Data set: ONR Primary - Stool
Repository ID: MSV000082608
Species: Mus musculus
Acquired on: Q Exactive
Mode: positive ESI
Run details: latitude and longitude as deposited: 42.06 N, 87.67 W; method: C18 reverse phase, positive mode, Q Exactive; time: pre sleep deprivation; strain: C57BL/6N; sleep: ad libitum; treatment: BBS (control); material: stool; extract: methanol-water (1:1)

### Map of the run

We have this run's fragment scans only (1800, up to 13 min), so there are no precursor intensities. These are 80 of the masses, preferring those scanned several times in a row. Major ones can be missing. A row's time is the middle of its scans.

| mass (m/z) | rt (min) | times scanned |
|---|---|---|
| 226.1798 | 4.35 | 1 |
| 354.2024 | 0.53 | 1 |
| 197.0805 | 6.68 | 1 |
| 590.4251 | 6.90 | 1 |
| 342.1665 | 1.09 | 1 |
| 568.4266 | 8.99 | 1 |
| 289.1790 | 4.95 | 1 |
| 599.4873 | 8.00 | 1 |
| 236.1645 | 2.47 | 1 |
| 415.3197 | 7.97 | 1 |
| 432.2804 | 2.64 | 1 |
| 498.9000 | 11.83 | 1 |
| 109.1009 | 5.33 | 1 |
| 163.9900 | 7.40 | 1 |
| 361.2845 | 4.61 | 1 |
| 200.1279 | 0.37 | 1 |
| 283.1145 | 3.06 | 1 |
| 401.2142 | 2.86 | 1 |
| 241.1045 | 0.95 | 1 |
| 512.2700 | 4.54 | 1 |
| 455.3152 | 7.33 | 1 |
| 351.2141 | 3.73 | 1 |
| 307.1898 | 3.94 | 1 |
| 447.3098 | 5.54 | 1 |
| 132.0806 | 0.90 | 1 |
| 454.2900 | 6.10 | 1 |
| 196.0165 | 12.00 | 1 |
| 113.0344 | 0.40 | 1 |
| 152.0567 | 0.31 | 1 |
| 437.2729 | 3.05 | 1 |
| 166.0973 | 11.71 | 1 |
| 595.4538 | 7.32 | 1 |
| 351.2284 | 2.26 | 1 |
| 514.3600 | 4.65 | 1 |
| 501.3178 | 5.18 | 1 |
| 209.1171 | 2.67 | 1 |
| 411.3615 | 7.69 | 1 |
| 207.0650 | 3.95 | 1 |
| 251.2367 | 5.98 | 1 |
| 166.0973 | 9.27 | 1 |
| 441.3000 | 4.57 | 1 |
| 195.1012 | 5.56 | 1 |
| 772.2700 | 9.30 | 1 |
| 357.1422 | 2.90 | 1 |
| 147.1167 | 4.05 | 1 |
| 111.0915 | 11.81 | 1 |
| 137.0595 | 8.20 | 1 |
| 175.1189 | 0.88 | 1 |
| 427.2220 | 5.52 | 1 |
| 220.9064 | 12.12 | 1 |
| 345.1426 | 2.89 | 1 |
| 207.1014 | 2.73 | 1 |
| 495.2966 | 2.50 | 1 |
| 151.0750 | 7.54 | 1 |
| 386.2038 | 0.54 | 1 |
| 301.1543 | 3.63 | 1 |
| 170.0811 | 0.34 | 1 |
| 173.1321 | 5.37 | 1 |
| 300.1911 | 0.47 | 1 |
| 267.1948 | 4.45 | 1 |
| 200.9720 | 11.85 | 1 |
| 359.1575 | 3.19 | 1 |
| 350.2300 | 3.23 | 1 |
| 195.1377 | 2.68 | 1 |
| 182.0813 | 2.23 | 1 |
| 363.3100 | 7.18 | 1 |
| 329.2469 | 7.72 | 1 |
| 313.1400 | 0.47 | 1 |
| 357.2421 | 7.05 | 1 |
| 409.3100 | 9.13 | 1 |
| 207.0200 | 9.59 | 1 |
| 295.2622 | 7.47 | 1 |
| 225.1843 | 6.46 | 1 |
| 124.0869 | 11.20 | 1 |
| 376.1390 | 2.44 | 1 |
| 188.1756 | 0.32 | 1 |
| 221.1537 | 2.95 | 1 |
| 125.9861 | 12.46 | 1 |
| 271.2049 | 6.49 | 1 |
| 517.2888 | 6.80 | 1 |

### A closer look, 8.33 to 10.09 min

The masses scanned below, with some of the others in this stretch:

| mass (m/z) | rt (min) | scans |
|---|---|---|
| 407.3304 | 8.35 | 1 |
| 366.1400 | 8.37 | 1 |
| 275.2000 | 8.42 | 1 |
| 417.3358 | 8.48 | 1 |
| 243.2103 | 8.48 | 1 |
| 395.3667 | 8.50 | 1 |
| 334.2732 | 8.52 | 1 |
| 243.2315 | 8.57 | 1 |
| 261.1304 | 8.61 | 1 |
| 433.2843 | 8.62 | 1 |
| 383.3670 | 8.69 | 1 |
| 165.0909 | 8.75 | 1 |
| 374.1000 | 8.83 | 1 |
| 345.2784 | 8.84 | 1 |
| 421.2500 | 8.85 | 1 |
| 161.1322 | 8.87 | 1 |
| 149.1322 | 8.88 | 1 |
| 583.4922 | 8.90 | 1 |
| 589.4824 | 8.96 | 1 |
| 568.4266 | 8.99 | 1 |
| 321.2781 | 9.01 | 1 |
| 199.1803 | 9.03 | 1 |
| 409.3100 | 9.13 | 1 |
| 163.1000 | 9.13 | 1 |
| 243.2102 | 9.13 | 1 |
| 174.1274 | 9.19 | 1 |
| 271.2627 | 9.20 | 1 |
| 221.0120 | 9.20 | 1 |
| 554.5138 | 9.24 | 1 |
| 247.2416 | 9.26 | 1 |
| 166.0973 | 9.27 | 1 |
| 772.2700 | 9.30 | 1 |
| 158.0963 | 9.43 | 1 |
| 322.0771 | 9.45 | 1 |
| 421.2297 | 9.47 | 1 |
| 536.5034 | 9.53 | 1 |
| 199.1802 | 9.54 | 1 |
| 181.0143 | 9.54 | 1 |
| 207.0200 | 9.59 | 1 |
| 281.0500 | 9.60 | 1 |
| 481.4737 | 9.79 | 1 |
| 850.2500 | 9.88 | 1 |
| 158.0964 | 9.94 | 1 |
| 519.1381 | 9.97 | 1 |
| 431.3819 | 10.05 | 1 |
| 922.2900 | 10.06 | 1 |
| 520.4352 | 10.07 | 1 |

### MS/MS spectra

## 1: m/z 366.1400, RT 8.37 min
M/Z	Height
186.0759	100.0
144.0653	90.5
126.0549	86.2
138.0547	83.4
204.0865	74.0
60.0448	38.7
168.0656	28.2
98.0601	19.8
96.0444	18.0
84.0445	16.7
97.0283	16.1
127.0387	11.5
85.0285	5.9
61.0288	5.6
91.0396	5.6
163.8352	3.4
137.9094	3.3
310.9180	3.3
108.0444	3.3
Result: The ion is C14H24NO10+. Estimated probability 1.00. Class: Organooxygen compounds.
Annotated peaks:
60.0448 = C2H6NO+
61.0288 = C2H5O2+
84.0445 = C4H6NO+
85.0285 = C4H5O2+
91.0396 = C3H7O3+
96.0444 = C5H6NO+
97.0283 = C5H5O2+
98.0601 = C5H8NO+
126.0549 = C6H8NO2+
127.0387 = C6H7O3+
138.0547 = C7H8NO2+
144.0653 = C6H10NO3+
168.0656 = C8H10NO3+
186.0759 = C8H12NO4+
204.0865 = C8H14NO5+

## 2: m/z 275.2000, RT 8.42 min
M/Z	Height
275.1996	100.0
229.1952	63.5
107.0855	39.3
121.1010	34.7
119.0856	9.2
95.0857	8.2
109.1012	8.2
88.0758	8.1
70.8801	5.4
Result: The ion is C18H27O2+. Estimated probability 1.00.
Annotated peaks:
95.0857 = C7H11+
107.0855 = C8H11+
109.1012 = C8H13+
119.0856 = C9H11+
121.1010 = C9H13+
229.1952 = C17H25+ loss of CH2O2
275.1996 = precursor

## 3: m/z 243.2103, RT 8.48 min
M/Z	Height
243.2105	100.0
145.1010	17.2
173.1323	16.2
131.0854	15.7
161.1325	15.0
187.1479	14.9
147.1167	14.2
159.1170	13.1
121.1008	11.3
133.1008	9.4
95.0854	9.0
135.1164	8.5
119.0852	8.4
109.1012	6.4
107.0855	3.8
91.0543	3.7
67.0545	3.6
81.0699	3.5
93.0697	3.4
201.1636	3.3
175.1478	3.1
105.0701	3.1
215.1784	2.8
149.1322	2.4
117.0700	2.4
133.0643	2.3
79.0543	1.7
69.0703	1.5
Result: The ion is C18H27+. Estimated probability 1.00.
Annotated peaks:
67.0545 = C5H7+
69.0703 = C5H9+
79.0543 = C6H7+
81.0699 = C6H9+
91.0543 = C7H7+
93.0697 = C7H9+
95.0854 = C7H11+
105.0701 = C8H9+
107.0855 = C8H11+
109.1012 = C8H13+
117.0700 = C9H9+
119.0852 = C9H11+
121.1008 = C9H13+
131.0854 = C10H11+
133.1008 = C10H13+
135.1164 = C10H15+
145.1010 = C11H13+ loss of C7H14
147.1167 = C11H15+ loss of C7H12
149.1322 = C11H17+ loss of C7H10
159.1170 = C12H15+ loss of C6H12
161.1325 = C12H17+ loss of C6H10
173.1323 = C13H17+ loss of C5H10
175.1478 = C13H19+ loss of C5H8
187.1479 = C14H19+ loss of C4H8
201.1636 = C15H21+ loss of C3H6
215.1784 = C16H23+ loss of C2H4
243.2105 = precursor

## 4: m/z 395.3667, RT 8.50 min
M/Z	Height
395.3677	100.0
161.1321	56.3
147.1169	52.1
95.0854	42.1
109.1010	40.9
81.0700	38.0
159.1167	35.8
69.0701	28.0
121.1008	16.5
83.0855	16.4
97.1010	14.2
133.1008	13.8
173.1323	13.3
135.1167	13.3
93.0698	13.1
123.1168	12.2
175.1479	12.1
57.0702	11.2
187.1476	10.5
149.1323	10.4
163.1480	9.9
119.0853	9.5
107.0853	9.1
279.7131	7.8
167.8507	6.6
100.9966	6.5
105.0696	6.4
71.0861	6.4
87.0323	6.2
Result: C29H47+; most likely C29H50O2 as [M+H-2H2O]+. No structure assigned. Estimated probability 0.82. Class: Steroids and steroid derivatives.
Annotated peaks:
57.0702 = C4H9+
69.0701 = C5H9+
71.0861 = C5H11+
81.0700 = C6H9+
83.0855 = C6H11+
93.0698 = C7H9+
95.0854 = C7H11+
97.1010 = C7H13+
105.0696 = C8H9+
107.0853 = C8H11+
109.1010 = C8H13+
119.0853 = C9H11+
121.1008 = C9H13+
123.1168 = C9H15+
133.1008 = C10H13+
135.1167 = C10H15+
147.1169 = C11H15+
149.1323 = C11H17+
159.1167 = C12H15+
161.1321 = C12H17+
163.1480 = C12H19+
173.1323 = C13H17+
175.1479 = C13H19+
187.1476 = C14H19+
395.3677 = precursor

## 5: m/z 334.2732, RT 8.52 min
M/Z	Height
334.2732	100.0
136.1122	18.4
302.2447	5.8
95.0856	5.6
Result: The ion is C21H36NO2+. Estimated probability 0.93.
Annotated peaks:
95.0856 = C7H11+
136.1122 = C9H14N+
334.2732 = precursor
Structure candidates for C21H35NO2 [M+H]+, most likely first:
CCCCCC1CCC(C(=O)OC2CCC(CCC#N)CC2)CC1: 7%
CCCCCC1(C(=O)OC2CCC(CCC#N)CC2)CCCCC1: 4%
other: 89%

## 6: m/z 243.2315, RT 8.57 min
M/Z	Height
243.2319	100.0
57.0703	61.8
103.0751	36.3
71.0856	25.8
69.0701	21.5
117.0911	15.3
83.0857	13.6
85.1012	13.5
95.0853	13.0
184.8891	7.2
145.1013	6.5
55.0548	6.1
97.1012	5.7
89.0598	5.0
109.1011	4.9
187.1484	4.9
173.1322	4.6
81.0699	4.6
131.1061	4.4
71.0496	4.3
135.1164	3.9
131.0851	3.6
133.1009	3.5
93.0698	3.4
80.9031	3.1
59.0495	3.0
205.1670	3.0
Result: C15H31O2+; most likely C15H30O2 as [M+H]+. No structure assigned. Estimated probability 0.98. Class: Fatty Acyls.
Annotated peaks:
55.0548 = C4H7+
57.0703 = C4H9+
59.0495 = C3H7O+
69.0701 = C5H9+
71.0496 = C4H7O+
71.0856 = C5H11+
81.0699 = C6H9+
83.0857 = C6H11+
85.1012 = C6H13+
93.0698 = C7H9+
95.0853 = C7H11+
97.1012 = C7H13+
103.0751 = C5H11O2+
109.1011 = C8H13+
117.0911 = C6H13O2+
131.1061 = C7H15O2+
243.2319 = precursor
Structure candidates for C15H30O2 [M+H]+, most likely first:
Methyl tetradecanoate, CCCCCCCCCCCCCC(=O)OC: 10%
other: 90%

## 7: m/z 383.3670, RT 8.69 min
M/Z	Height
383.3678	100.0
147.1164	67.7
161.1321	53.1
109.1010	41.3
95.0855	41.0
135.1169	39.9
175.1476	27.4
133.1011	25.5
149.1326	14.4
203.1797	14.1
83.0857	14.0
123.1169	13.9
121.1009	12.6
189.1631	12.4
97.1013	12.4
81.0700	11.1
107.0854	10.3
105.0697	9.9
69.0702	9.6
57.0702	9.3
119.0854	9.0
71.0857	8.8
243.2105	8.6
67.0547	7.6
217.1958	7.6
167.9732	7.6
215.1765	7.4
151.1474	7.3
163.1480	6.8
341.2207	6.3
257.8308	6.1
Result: The ion is C28H47+. Estimated probability 1.00. Class: Steroids and steroid derivatives.
Annotated peaks:
57.0702 = C4H9+
67.0547 = C5H7+
69.0702 = C5H9+
71.0857 = C5H11+
81.0700 = C6H9+
83.0857 = C6H11+
95.0855 = C7H11+
97.1013 = C7H13+
105.0697 = C8H9+
107.0854 = C8H11+
109.1010 = C8H13+
119.0854 = C9H11+
121.1009 = C9H13+
123.1169 = C9H15+
133.1011 = C10H13+
135.1169 = C10H15+
147.1164 = C11H15+
149.1326 = C11H17+
151.1474 = C11H19+
161.1321 = C12H17+
163.1480 = C12H19+
175.1476 = C13H19+
189.1631 = C14H21+
203.1797 = C15H23+
217.1958 = C16H25+
243.2105 = C18H27+
383.3678 = precursor
Structure candidates, most likely first:
Campesterol, CC(C)C(C)CCC(C)C1CCC2C3CC=C4CC(O)CCC4(C)C3CCC12C as [M+H-H2O]+: 26%
6alpha-hydroxycampestanol, CC(C)C(C)CCC(C)C1CCC2C3CC(O)C4CC(O)CCC4(C)C3CCC12C as [M+H-2H2O]+: 4%
other: 70%

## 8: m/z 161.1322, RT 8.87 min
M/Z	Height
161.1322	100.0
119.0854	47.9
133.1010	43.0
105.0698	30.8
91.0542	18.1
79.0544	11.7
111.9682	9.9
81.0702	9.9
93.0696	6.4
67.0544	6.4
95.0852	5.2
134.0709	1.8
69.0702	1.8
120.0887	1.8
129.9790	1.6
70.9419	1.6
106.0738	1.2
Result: The ion is C12H17+. Estimated probability 0.99.
Annotated peaks:
67.0544 = C5H7+ loss of C7H10
79.0544 = C6H7+ loss of C6H10
81.0702 = C6H9+ loss of C6H8
91.0542 = C7H7+ loss of C5H10
93.0696 = C7H9+ loss of C5H8
95.0852 = C7H11+ loss of C5H6
105.0698 = C8H9+ loss of C4H8
119.0854 = C9H11+ loss of C3H6
133.1010 = C10H13+ loss of C2H4
161.1322 = precursor

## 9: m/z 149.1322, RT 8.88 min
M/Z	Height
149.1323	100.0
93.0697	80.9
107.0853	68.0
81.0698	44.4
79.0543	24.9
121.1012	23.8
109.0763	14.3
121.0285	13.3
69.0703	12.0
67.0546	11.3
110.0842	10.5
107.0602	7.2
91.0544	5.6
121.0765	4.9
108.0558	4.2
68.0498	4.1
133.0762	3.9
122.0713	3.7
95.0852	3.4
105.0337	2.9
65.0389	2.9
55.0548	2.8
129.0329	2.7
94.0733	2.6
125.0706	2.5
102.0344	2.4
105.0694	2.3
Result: The ion is C11H17+. Estimated probability 1.00.
Annotated peaks:
67.0546 = C5H7+ loss of C6H10
69.0703 = C5H9+ loss of C6H8
79.0543 = C6H7+ loss of C5H10
81.0698 = C6H9+ loss of C5H8
91.0544 = C7H7+ loss of C4H10
93.0697 = C7H9+ loss of C4H8
95.0852 = C7H11+ loss of C4H6
107.0853 = C8H11+ loss of C3H6
121.1012 = C9H13+ loss of C2H4
149.1323 = precursor

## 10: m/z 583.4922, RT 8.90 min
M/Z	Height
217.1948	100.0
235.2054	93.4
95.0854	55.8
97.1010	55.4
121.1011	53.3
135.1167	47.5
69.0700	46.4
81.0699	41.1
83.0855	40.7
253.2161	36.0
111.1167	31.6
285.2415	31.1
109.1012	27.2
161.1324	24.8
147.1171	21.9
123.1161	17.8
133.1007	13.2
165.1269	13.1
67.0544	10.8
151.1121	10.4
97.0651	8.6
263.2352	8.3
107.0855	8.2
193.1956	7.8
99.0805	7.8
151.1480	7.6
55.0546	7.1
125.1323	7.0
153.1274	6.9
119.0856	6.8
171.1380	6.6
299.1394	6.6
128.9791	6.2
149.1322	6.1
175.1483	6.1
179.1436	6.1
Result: Tentative composition C35H67O6+. This ion alone may not settle the call. Estimated probability 0.71.
Annotated peaks:
55.0546 = C4H7+
67.0544 = C5H7+
69.0700 = C5H9+
81.0699 = C6H9+
83.0855 = C6H11+
95.0854 = C7H11+
97.0651 = C6H9O+
97.1010 = C7H13+
99.0805 = C6H11O+
107.0855 = C8H11+
109.1012 = C8H13+
111.1167 = C8H15+
119.0856 = C9H11+
121.1011 = C9H13+
123.1161 = C9H15+
125.1323 = C9H17+
133.1007 = C10H13+
135.1167 = C10H15+
147.1171 = C11H15+
149.1322 = C11H17+
151.1121 = C10H15O+
151.1480 = C11H19+
153.1274 = C10H17O+
161.1324 = C12H17+
165.1269 = C11H17O+
171.1380 = C10H19O2+
175.1483 = C13H19+
179.1436 = C12H19O+
193.1956 = C14H25+
217.1948 = C16H25+
235.2054 = C16H27O+
253.2161 = C16H29O2+
285.2415 = C17H33O3+

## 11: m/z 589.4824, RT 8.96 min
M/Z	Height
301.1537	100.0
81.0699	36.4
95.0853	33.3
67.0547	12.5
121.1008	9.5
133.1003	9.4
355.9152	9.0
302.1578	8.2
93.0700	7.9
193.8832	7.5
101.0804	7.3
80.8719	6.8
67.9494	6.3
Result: Fragments with one fitting formula: 133.1003 C10H13+, 121.1008 C9H13+, 95.0853 C7H11+, 93.0700 C7H9+, 81.0699 C6H9+, 67.0547 C5H7+.

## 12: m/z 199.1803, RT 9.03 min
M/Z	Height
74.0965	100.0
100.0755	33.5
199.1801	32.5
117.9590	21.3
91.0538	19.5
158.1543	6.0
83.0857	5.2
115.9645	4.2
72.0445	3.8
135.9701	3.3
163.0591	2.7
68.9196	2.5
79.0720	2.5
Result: C11H23N2O+; most likely C11H22N2O as [M+H]+. No structure assigned. Estimated probability 0.95. Class: Organic carbonic acids and derivatives.
Annotated peaks:
74.0965 = C4H12N+
83.0857 = C6H11+
91.0538 = C7H7+
100.0755 = C5H10NO+ loss of C6H13N
158.1543 = C9H20NO+ loss of C2H3N
199.1801 = precursor
Structure candidates for C11H22N2O [M+H]+, most likely first:
3-cyclohexyl-1,1-diethylurea, CCN(CC)C(=O)NC1CCCCC1: 38%
other: 62%

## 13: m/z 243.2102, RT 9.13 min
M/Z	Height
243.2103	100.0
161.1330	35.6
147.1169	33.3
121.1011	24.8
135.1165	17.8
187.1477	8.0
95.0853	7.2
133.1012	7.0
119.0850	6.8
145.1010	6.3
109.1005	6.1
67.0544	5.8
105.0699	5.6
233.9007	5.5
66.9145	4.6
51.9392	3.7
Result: Tentative composition C18H27+. This spectrum alone may not be enough to confirm it. Estimated probability 0.76.
Annotated peaks:
67.0544 = C5H7+
95.0853 = C7H11+
105.0699 = C8H9+
109.1005 = C8H13+
119.0850 = C9H11+
121.1011 = C9H13+
133.1012 = C10H13+
135.1165 = C10H15+
145.1010 = C11H13+ loss of C7H14
147.1169 = C11H15+ loss of C7H12
161.1330 = C12H17+ loss of C6H10
187.1477 = C14H19+ loss of C4H8
243.2103 = precursor

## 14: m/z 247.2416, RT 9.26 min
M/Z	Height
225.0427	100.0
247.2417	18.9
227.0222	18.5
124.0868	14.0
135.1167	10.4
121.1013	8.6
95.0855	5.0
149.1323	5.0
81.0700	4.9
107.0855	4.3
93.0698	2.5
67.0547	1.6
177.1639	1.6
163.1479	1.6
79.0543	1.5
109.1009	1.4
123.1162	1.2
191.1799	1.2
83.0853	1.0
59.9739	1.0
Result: The ion is C18H31+. Some main peaks are unassigned, so the spectrum may be mixed.

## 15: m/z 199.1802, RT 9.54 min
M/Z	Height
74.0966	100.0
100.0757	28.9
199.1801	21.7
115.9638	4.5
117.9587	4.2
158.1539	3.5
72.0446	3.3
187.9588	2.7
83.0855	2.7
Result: C11H23N2O+; most likely C11H22N2O as [M+H]+. No structure assigned. Estimated probability 0.95. Class: Organic carbonic acids and derivatives.
Annotated peaks:
74.0966 = C4H12N+
100.0757 = C5H10NO+ loss of C6H13N
199.1801 = precursor
Structure candidates for C11H22N2O [M+H]+, most likely first:
3-cyclohexyl-1,1-diethylurea, CCN(CC)C(=O)NC1CCCCC1: 20%
other: 80%

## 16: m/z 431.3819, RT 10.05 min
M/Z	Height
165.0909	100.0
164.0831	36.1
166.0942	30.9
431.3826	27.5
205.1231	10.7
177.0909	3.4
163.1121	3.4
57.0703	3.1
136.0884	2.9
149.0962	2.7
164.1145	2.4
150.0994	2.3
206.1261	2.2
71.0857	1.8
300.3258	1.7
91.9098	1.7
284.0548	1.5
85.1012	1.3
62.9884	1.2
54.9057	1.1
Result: Ranked ion formulas (unconfirmed): C24H51N2O4+ 0.31.

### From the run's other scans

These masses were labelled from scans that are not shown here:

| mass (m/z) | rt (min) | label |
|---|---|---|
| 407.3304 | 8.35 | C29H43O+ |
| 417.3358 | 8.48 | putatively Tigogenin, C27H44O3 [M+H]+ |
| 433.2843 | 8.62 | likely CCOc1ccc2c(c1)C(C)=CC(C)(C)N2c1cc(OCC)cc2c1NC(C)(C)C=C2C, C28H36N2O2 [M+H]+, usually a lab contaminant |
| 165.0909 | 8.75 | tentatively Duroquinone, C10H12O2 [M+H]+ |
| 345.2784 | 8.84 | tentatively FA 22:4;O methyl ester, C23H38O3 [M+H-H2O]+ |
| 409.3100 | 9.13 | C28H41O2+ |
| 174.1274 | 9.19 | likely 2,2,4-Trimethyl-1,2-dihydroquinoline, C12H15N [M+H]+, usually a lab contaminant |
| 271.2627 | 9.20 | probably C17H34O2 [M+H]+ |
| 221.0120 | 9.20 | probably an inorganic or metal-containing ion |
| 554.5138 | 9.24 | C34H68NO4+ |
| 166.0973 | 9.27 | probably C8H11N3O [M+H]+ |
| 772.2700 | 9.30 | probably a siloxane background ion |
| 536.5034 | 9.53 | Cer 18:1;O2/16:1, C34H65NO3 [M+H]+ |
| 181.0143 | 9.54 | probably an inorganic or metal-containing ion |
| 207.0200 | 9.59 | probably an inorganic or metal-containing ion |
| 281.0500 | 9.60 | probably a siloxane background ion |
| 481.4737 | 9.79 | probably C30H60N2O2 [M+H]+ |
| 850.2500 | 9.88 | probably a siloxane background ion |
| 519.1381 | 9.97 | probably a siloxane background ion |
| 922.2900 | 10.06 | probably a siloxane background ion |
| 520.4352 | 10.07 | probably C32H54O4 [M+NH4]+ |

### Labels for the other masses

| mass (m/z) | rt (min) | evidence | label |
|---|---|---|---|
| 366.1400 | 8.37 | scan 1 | C14H24NO10+ |
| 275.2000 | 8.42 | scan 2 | C18H27O2+ |
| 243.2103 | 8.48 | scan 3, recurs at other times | C18H27+ (perhaps background, or a peak's tail) |
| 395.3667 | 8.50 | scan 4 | probably C29H50O2 [M+H-2H2O]+ |
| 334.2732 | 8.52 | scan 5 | C21H36NO2+ |
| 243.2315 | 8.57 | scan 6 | probably C15H30O2 [M+H]+ |
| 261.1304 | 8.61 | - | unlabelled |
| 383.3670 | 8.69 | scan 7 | C28H47+ |
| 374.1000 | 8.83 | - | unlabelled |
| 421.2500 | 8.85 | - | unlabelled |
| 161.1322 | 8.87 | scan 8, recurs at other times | C12H17+ (perhaps background, or a peak's tail) |
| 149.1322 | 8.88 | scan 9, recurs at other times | C11H17+ (perhaps background, or a peak's tail) |
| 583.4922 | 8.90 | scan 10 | tentatively C35H67O6+ |
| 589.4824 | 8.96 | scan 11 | unlabelled |
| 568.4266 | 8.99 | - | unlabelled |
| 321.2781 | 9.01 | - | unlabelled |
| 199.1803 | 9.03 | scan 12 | probably C11H22N2O [M+H]+ |
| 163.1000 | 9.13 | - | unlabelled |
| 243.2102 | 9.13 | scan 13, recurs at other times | tentatively C18H27+ (perhaps background, or a peak's tail) |
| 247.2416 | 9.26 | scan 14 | probably C18H31+ (the spectrum may be mixed) |
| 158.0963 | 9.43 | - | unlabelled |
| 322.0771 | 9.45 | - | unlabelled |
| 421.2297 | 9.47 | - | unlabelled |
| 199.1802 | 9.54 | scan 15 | probably C11H22N2O [M+H]+ |
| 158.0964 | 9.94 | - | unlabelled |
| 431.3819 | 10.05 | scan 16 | unlabelled |